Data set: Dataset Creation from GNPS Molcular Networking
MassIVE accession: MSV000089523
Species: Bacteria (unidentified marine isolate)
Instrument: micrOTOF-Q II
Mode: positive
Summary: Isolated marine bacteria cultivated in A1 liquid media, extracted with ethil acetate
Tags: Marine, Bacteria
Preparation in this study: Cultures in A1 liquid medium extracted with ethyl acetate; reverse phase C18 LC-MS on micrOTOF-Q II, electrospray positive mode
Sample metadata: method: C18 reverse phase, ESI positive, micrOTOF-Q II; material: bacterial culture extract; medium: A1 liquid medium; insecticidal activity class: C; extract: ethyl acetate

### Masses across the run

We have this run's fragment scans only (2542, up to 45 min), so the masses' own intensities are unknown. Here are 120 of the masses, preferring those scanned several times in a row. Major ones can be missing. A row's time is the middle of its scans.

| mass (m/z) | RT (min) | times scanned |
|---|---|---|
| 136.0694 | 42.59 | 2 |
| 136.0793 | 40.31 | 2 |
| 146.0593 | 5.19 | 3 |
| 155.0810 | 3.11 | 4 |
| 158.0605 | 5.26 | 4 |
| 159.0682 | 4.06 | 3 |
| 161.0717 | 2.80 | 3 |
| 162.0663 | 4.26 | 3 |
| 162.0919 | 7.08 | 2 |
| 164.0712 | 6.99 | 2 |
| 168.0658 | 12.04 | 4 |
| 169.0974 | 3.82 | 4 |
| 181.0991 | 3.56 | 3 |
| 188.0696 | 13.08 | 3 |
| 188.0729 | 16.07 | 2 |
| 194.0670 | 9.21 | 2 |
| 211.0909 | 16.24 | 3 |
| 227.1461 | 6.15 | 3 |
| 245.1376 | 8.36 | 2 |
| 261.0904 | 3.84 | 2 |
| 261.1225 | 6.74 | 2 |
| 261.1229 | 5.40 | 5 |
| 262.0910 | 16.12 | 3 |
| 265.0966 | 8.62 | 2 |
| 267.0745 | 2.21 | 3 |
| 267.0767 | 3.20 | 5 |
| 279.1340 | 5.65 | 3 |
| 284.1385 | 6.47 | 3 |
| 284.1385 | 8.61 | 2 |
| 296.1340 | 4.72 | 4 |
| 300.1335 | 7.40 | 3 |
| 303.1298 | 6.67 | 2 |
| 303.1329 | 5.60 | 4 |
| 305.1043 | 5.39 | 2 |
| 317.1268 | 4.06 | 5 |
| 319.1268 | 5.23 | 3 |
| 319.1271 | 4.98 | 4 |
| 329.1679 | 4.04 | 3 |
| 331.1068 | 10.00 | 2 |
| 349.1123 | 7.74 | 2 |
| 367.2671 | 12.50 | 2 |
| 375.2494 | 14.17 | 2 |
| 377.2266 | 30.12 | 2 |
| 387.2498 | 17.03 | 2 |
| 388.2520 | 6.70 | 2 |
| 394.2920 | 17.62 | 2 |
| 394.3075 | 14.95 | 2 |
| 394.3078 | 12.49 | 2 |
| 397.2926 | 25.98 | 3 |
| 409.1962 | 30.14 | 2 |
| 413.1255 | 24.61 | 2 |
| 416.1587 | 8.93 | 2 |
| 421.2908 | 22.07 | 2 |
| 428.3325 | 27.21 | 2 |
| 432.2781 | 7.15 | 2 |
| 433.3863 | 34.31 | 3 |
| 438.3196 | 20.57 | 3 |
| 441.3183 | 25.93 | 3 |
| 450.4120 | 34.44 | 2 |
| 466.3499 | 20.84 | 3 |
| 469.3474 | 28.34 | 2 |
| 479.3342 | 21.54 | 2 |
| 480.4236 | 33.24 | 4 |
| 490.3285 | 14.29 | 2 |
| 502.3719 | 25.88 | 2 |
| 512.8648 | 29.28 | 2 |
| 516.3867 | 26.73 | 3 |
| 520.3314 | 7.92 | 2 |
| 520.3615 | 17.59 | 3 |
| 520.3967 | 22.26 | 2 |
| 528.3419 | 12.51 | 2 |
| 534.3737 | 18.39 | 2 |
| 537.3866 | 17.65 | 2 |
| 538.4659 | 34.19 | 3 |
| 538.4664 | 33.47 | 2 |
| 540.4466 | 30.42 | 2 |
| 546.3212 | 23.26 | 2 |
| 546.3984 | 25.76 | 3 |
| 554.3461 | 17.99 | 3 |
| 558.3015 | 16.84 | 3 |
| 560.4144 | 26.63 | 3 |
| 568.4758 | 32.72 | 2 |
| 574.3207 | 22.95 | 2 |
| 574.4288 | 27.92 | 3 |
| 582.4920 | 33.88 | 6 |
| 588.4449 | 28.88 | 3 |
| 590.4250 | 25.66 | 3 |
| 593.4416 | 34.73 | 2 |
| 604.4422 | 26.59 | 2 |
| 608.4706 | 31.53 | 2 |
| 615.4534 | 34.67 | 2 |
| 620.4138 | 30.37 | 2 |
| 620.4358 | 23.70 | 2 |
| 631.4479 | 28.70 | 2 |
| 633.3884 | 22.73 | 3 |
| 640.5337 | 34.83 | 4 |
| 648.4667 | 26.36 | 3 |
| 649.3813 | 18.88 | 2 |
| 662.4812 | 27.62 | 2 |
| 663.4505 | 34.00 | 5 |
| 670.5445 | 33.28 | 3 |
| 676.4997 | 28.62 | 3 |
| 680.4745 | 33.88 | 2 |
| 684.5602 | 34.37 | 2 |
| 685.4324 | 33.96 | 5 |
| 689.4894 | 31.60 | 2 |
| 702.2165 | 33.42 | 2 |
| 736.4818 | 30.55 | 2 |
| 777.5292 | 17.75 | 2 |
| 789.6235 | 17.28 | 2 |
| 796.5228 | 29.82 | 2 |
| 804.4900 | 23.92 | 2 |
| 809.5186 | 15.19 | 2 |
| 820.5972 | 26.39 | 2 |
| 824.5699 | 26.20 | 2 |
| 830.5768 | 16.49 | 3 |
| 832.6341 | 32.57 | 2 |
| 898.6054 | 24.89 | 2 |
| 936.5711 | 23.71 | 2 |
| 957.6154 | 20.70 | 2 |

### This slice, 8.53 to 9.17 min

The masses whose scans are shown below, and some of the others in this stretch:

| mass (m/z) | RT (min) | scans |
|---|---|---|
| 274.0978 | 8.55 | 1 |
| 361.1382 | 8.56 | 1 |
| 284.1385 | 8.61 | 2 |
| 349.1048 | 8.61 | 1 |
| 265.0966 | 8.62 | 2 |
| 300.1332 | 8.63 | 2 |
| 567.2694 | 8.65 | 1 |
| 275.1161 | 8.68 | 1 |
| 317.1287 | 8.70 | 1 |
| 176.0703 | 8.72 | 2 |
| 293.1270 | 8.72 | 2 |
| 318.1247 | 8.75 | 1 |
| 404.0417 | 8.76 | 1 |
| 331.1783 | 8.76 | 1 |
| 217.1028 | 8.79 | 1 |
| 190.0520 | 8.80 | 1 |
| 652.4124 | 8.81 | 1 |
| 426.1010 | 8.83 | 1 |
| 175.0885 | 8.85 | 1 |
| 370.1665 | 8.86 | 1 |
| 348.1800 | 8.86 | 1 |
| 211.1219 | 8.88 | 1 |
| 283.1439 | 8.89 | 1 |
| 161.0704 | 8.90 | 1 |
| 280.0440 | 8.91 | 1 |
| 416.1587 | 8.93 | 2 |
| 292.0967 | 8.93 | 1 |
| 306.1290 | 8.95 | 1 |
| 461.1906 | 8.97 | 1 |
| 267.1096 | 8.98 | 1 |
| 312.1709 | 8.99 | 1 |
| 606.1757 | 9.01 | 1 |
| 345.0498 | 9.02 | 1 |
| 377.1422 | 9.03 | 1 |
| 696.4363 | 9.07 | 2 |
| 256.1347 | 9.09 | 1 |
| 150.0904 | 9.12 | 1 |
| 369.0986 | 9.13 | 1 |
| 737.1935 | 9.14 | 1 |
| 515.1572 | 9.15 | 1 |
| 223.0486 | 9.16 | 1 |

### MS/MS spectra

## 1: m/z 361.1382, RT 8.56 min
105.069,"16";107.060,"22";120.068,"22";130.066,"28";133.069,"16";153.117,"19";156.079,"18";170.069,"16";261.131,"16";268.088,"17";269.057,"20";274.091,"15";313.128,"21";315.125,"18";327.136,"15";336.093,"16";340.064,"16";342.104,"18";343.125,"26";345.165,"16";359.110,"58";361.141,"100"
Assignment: Losses from the precursor: H2O to 343.125. No formula scored well. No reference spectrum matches.

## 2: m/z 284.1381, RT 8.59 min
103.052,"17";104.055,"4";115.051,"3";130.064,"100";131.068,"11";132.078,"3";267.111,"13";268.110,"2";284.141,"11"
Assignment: Formula C16H17N3O2, ion [M+H]+. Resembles cyclo(L-Trp-L-Pro) (O=C1NC(Cc2c[nH]c3ccccc23)C(=O)N2CCCC12) but not peak for peak; possibly an isomer.
Peak assignments: 103.052 C3H7N2O2+ | 115.051 C4H7N2O2+ | 130.064 C9H8N+ | 132.078 C9H10N+

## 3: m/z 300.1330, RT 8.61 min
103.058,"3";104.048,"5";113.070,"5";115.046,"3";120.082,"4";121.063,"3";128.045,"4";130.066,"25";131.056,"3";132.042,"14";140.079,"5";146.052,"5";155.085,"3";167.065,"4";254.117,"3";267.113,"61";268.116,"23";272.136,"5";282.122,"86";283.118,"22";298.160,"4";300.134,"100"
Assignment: C16H18N3O3+; most likely C16H17N3O3 as [M+H]+. No structure assigned. (p = 0.91).
Peak assignments: 104.048 C7H6N+ | 113.070 C5H9N2O+ | 128.045 C4H6N3O2+ | 130.066 C9H8N+ | 132.042 C8H6NO+ | 272.136 C15H18N3O2+ (loss of CO) | 282.122 C16H16N3O2+ (loss of H2O) | 300.134 C16H18N3O3+ (precursor)

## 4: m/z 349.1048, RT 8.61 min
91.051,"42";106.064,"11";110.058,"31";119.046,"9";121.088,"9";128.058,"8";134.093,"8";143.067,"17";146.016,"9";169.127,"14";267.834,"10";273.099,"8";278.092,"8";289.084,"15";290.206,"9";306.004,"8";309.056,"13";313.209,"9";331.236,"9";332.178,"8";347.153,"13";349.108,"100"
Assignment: Losses from the precursor: C2H4O2 to 289.084. No formula scored well. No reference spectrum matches.

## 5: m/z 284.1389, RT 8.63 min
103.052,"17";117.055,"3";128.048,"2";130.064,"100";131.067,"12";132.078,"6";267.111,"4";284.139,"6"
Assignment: Putatively cyclo(L-Trp-L-Pro) (C16H17N3O2, [M+H]+): O=C1NC(Cc2c[nH]c3ccccc23)C(=O)N2CCCC12. (Organic acids and derivatives / Carboxylic acids and derivatives).
Peak assignments: 103.052 C8H7+ | 130.064 C9H8N+ indolylmethyl (quinolinium) | 132.078 C4H10N3O2+ | 284.139 C16H18N3O2+ (precursor)

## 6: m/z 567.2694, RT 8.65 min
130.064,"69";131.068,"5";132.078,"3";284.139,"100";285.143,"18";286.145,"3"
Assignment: Elutes with scan 5, and together they fit one molecule, C16H17N3O2, as [M+H]+ there and [2M+H]+ here. That would make the ion C32H35N6O4+.
Peak assignments: 130.064 C9H8N+

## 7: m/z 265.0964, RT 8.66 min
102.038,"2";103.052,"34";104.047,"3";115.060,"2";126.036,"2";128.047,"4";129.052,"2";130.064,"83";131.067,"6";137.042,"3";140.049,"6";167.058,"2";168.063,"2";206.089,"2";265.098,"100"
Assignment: Best ion formula, uncertain: C16H13N2O2+. A better scan would help confirm this. (p = 0.72).
Chance of each structure for C16H12N2O2 [M+H]+: 14% Perlolyrine, OCc1ccc(-c2nccc3c2[nH]c2ccccc23)o1 | 4% OCc1ccc(-c2nccc3[nH]c4ccccc4c23)o1 | 82% something else
Peak assignments: 130.064 C9H8N+ | 140.049 C10H6N+ | 265.098 C16H13N2O2+ (precursor)

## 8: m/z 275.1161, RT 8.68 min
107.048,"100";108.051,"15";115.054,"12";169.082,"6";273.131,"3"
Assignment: Best ion formula, uncertain: C18H15N2O+. (p = 0.53).
Peak assignments: 107.048 C7H7O+ | 115.054 C9H7+

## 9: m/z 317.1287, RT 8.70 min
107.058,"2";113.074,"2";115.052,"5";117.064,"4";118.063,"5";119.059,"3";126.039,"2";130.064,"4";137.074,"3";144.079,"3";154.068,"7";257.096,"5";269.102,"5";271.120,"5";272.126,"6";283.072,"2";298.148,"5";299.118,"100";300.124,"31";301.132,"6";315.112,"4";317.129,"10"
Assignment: Losses from the precursor: H2O to 299.118. Formula candidates: C17H18FN2O3+ 0.79; C12H21N4O4S+ 0.09. Top candidate: [M+H]+ of C17H17FN2O3. If C17H18FN2O3+: peaks explained: 299.118 C17H16FN2O2+, 272.126 C16H18NO3+, 271.120 C16H16FN2O+, 257.096 C16H14FO2+, 118.063 C8H8N+, 117.064 C4H9N2O2+, 115.052 C4H7N2O2+. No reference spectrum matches.

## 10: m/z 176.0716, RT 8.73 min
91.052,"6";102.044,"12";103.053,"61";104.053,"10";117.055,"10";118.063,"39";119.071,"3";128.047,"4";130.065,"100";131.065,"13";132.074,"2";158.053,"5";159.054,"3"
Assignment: Losses from the precursor: CH2O2 to 130.065. Formula candidates: C10H10NO2+ 0.92. Top candidate: [M+H]+ of C10H9NO2. If C10H10NO2+: fragments: 130.065 C9H8N+, 118.063 C8H8N+, 103.053 C8H7+. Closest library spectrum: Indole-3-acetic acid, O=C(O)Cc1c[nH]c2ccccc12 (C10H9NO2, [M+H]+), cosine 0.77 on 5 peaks; too weak to name it.

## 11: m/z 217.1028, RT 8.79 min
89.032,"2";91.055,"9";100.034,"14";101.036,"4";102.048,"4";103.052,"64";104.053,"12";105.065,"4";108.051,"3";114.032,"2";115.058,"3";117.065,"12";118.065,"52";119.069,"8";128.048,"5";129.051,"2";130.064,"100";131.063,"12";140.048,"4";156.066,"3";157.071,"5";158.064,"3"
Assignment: Formula candidates: C9H17N2O2S+ 0.13. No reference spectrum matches.

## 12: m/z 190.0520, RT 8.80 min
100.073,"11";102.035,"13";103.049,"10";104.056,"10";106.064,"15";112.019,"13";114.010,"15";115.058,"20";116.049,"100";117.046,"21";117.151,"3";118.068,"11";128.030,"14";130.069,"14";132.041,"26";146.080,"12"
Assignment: C10H8NO3+; most likely C10H7NO3 as [M+H]+. No structure assigned. A better scan would help confirm this. (p = 0.87).
Chance of each structure for C10H7NO3 [M+H]+: 11% 4-oxo-1H-quinoline-3-carboxylic acid, O=C(O)c1cnc2ccccc2c1O | 3% 2-oxidoisoquinolin-2-ium-3-carboxylic acid, O=C(O)c1cc2ccccc2c[n+]1[O-] | 3% 2-(2-oxo-2H-indol-3-yl)acetic acid, O=C(O)CC1=c2ccccc2=NC1=O | 83% something else
Peak assignments: 102.035 C7H4N+ (loss of C3H4O3) | 106.064 C7H8N+ (loss of C3O3) | 116.049 C8H6N+ (loss of C2H2O3)

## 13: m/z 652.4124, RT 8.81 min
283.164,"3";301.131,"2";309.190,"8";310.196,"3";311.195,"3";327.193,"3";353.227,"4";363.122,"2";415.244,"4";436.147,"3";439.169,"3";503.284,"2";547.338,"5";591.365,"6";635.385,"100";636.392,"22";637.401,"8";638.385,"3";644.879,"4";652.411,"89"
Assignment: Losses from the precursor: NH3 to 635.385. Formula candidates: C41H54N3O4+ 0.22; C34H58N3O9+ 0.18. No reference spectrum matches.

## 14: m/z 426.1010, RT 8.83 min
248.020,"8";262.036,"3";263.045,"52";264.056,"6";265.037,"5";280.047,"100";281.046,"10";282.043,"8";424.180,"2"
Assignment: Formula candidates: C18H20NO11+ 0.27. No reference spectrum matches.

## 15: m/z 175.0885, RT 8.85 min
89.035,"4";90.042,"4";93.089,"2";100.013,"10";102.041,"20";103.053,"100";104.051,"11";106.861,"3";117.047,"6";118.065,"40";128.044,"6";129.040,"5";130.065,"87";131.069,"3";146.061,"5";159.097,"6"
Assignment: C10H11N2O+; most likely C10H10N2O as [M+H]+. No structure assigned. (p = 0.87).
Chance of each structure for C10H10N2O [M+H]+: 12% indole-3-acetamide, NC(=O)Cc1c[nH]c2ccccc12 | 5% (NE)-N-[2-(1H-indol-3-yl)ethylidene]hydroxylamine, ON=CCc1c[nH]c2ccccc12 | 83% something else
Peak assignments: 103.053 C8H7+ (loss of C2H4N2O) | 118.065 C8H8N+ (loss of C2H3NO) | 130.065 C9H8N+ (loss of CH3NO) | 146.061 C9H8NO+ (loss of CH3N)

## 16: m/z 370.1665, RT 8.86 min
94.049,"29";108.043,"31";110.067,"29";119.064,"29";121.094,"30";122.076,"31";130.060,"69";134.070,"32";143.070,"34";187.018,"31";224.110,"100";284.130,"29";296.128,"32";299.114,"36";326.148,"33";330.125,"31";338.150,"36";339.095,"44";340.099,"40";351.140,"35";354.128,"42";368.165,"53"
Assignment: Losses from the precursor: C6H10O4 to 224.110. No formula scored well. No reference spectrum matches.

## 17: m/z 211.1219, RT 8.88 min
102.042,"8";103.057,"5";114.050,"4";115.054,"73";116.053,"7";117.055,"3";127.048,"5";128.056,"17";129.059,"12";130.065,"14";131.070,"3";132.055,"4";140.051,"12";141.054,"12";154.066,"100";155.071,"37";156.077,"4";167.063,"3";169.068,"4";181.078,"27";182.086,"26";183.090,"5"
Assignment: C14H15N2+; most likely C14H14N2 as [M+H]+. No structure assigned. (p = 0.85).
Chance of each structure for C14H14N2 [M+H]+: 46% 1-propyl-9H-pyrido[3,4-b]indole, CCCc1nccc2c1[nH]c1ccccc12 | 4% 3-Amino-9-ethylcarbazole, CCn1c2ccccc2c2cc(N)ccc21 | 50% something else
Peak assignments: 115.054 C9H7+ (loss of C5H8N2) | 130.065 C9H8N+ (loss of C5H7N) | 140.051 C10H6N+ (loss of C4H9N) | 154.066 C11H8N+ (loss of C3H7N)

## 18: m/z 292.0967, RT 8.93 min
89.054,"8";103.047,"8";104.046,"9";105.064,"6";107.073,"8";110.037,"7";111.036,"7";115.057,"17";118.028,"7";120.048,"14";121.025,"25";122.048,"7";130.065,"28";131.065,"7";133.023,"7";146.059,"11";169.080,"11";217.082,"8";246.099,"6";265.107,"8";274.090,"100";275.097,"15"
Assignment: Fragments with one fitting formula: 105.064 C3H9N2O2+. No formula scored well. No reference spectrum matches.

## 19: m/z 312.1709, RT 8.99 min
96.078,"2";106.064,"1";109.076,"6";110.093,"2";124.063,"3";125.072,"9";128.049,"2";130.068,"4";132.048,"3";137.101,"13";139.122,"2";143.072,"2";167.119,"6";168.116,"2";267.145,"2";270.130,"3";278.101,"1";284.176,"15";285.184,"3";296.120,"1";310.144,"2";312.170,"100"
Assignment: Best ion formula, uncertain: C18H22N3O2+. (p = 0.63).
Peak assignments: 106.064 C7H8N+ | 109.076 C6H9N2+ | 125.072 C6H9N2O+ | 128.049 C9H6N+ | 139.122 C8H15N2+ | 167.119 C9H15N2O+ | 284.176 C17H22N3O+ (loss of CO) | 312.170 C18H22N3O2+ (precursor)

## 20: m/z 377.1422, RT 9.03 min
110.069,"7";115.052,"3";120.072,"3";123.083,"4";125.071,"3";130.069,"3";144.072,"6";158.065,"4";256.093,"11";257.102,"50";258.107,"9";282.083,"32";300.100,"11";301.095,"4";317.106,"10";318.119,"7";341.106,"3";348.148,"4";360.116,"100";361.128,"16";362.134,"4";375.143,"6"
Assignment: [M+H]+ of C17H20N4O6, probably Riboflavin, Cc1cc2nc3c(=O)[nH]c(=O)nc-3n(CC(O)C(O)C(O)CO)c2cc1C. (p = 0.71). Likely class: Pteridines and derivatives.
Chance of each structure for C17H20N4O6 [M+H]+: 71% Riboflavin, Cc1cc2nc3c(=O)[nH]c(=O)nc-3n(CC(O)C(O)C(O)CO)c2cc1C | 5% Cc1cc(CC(O)C(O)C(O)CO)c2nc3[nH]c(=O)[nH]c(=O)c3nc2c1C | 24% something else
Peak assignments: 110.069 C5H8N3+ | 301.095 C14H13N4O4+ (loss of C3H8O2) | 360.116 C17H18N3O6+ (loss of NH3)

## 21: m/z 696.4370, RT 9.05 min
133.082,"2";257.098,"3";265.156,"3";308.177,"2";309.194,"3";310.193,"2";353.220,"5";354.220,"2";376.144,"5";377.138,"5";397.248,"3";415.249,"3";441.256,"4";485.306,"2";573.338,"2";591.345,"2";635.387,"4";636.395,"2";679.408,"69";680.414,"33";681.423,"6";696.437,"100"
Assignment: [M+NH4]+ of C30H62O16; best candidate, uncertain: HO-PEG15-OH, OCCOCCOCCOCCOCCOCCOCCOCCOCCOCCOCCOCCOCCOCCOCCO. (p = 0.54).
Chance of each structure for C30H62O16 [M+NH4]+: 54% HO-PEG15-OH, OCCOCCOCCOCCOCCOCCOCCOCCOCCOCCOCCOCCOCCOCCOCCO | 46% something else
Peak assignments: 265.156 C19H21O+ | 376.144 C12H26NO12+ | 415.249 C18H39O10+ | 635.387 C28H59O15+ (loss of C2H7NO) | 679.408 C30H63O16+ (loss of NH3) | 696.437 C30H66NO16+ (precursor)

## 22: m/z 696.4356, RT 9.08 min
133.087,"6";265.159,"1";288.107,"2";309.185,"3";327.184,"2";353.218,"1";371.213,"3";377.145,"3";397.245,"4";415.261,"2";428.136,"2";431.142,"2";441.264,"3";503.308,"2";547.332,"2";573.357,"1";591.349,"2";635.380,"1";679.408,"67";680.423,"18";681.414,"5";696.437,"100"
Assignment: Losses from the precursor: NH3 to 679.408. Formula candidates: C43H58N3O5+ 0.16; C36H62N3O10+ 0.12. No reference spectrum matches.

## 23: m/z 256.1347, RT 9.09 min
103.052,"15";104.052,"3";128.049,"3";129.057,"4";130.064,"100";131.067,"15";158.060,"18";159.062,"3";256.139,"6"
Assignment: C16H18NO2+; most likely C16H17NO2 as [M+H]+. No structure assigned. (p = 0.81).
Peak assignments: 103.052 C8H7+ | 130.064 C9H8N+ | 158.060 C10H8NO+ (loss of C6H10O)

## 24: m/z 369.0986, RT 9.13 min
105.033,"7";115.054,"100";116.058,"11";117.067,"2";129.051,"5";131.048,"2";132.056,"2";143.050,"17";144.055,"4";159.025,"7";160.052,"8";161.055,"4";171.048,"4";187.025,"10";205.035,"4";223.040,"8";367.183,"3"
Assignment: No formula scored well. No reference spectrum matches.

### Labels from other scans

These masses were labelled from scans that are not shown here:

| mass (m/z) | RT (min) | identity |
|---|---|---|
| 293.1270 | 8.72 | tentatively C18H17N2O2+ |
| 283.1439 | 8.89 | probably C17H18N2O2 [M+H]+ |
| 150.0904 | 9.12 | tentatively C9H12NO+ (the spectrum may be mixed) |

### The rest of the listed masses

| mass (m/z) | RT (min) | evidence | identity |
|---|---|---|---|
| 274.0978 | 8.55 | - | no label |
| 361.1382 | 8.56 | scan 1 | no label |
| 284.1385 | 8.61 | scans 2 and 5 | putatively cyclo(L-Trp-L-Pro), C16H17N3O2 [M+H]+ |
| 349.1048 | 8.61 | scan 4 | no label |
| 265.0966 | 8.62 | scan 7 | tentatively C16H13N2O2+ |
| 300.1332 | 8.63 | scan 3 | probably C16H17N3O3 [M+H]+ |
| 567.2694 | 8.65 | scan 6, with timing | probably [2M+H]+ of the molecule that gives 284.1385 (putatively cyclo(L-Trp-L-Pro)) |
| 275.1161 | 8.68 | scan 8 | tentatively C18H15N2O+ |
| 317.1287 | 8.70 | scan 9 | no label |
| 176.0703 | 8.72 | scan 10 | no label |
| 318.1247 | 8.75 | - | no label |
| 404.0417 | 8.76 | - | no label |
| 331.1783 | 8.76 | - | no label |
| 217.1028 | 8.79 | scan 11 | no label |
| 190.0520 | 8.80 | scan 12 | probably C10H7NO3 [M+H]+ |
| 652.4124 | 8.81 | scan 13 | no label |
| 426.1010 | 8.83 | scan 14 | no label |
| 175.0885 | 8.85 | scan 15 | probably C10H10N2O [M+H]+ |
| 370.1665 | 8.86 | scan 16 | no label |
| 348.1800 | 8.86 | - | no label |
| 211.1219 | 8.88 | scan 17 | probably C14H14N2 [M+H]+ |
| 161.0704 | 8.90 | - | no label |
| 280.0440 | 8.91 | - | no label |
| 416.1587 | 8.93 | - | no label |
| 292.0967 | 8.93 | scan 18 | no label |
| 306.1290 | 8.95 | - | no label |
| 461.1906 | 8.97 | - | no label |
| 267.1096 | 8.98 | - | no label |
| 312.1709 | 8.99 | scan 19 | tentatively C18H22N3O2+ |
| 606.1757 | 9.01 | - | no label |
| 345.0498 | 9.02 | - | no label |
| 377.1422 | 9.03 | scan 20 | likely Riboflavin, C17H20N4O6 [M+H]+ |
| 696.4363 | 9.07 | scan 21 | tentatively HO-PEG15-OH, C30H62O16 [M+NH4]+, usually a lab contaminant |
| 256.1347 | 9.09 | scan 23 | probably C16H17NO2 [M+H]+ |
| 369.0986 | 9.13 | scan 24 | no label |
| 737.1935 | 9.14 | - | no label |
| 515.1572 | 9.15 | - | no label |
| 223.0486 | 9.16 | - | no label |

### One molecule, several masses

- At 8.61 min, 2 masses probably come from one molecule, putatively cyclo(L-Trp-L-Pro) (C16H17N3O2): 284.1385 [M+H]+ and 567.2694 [2M+H]+.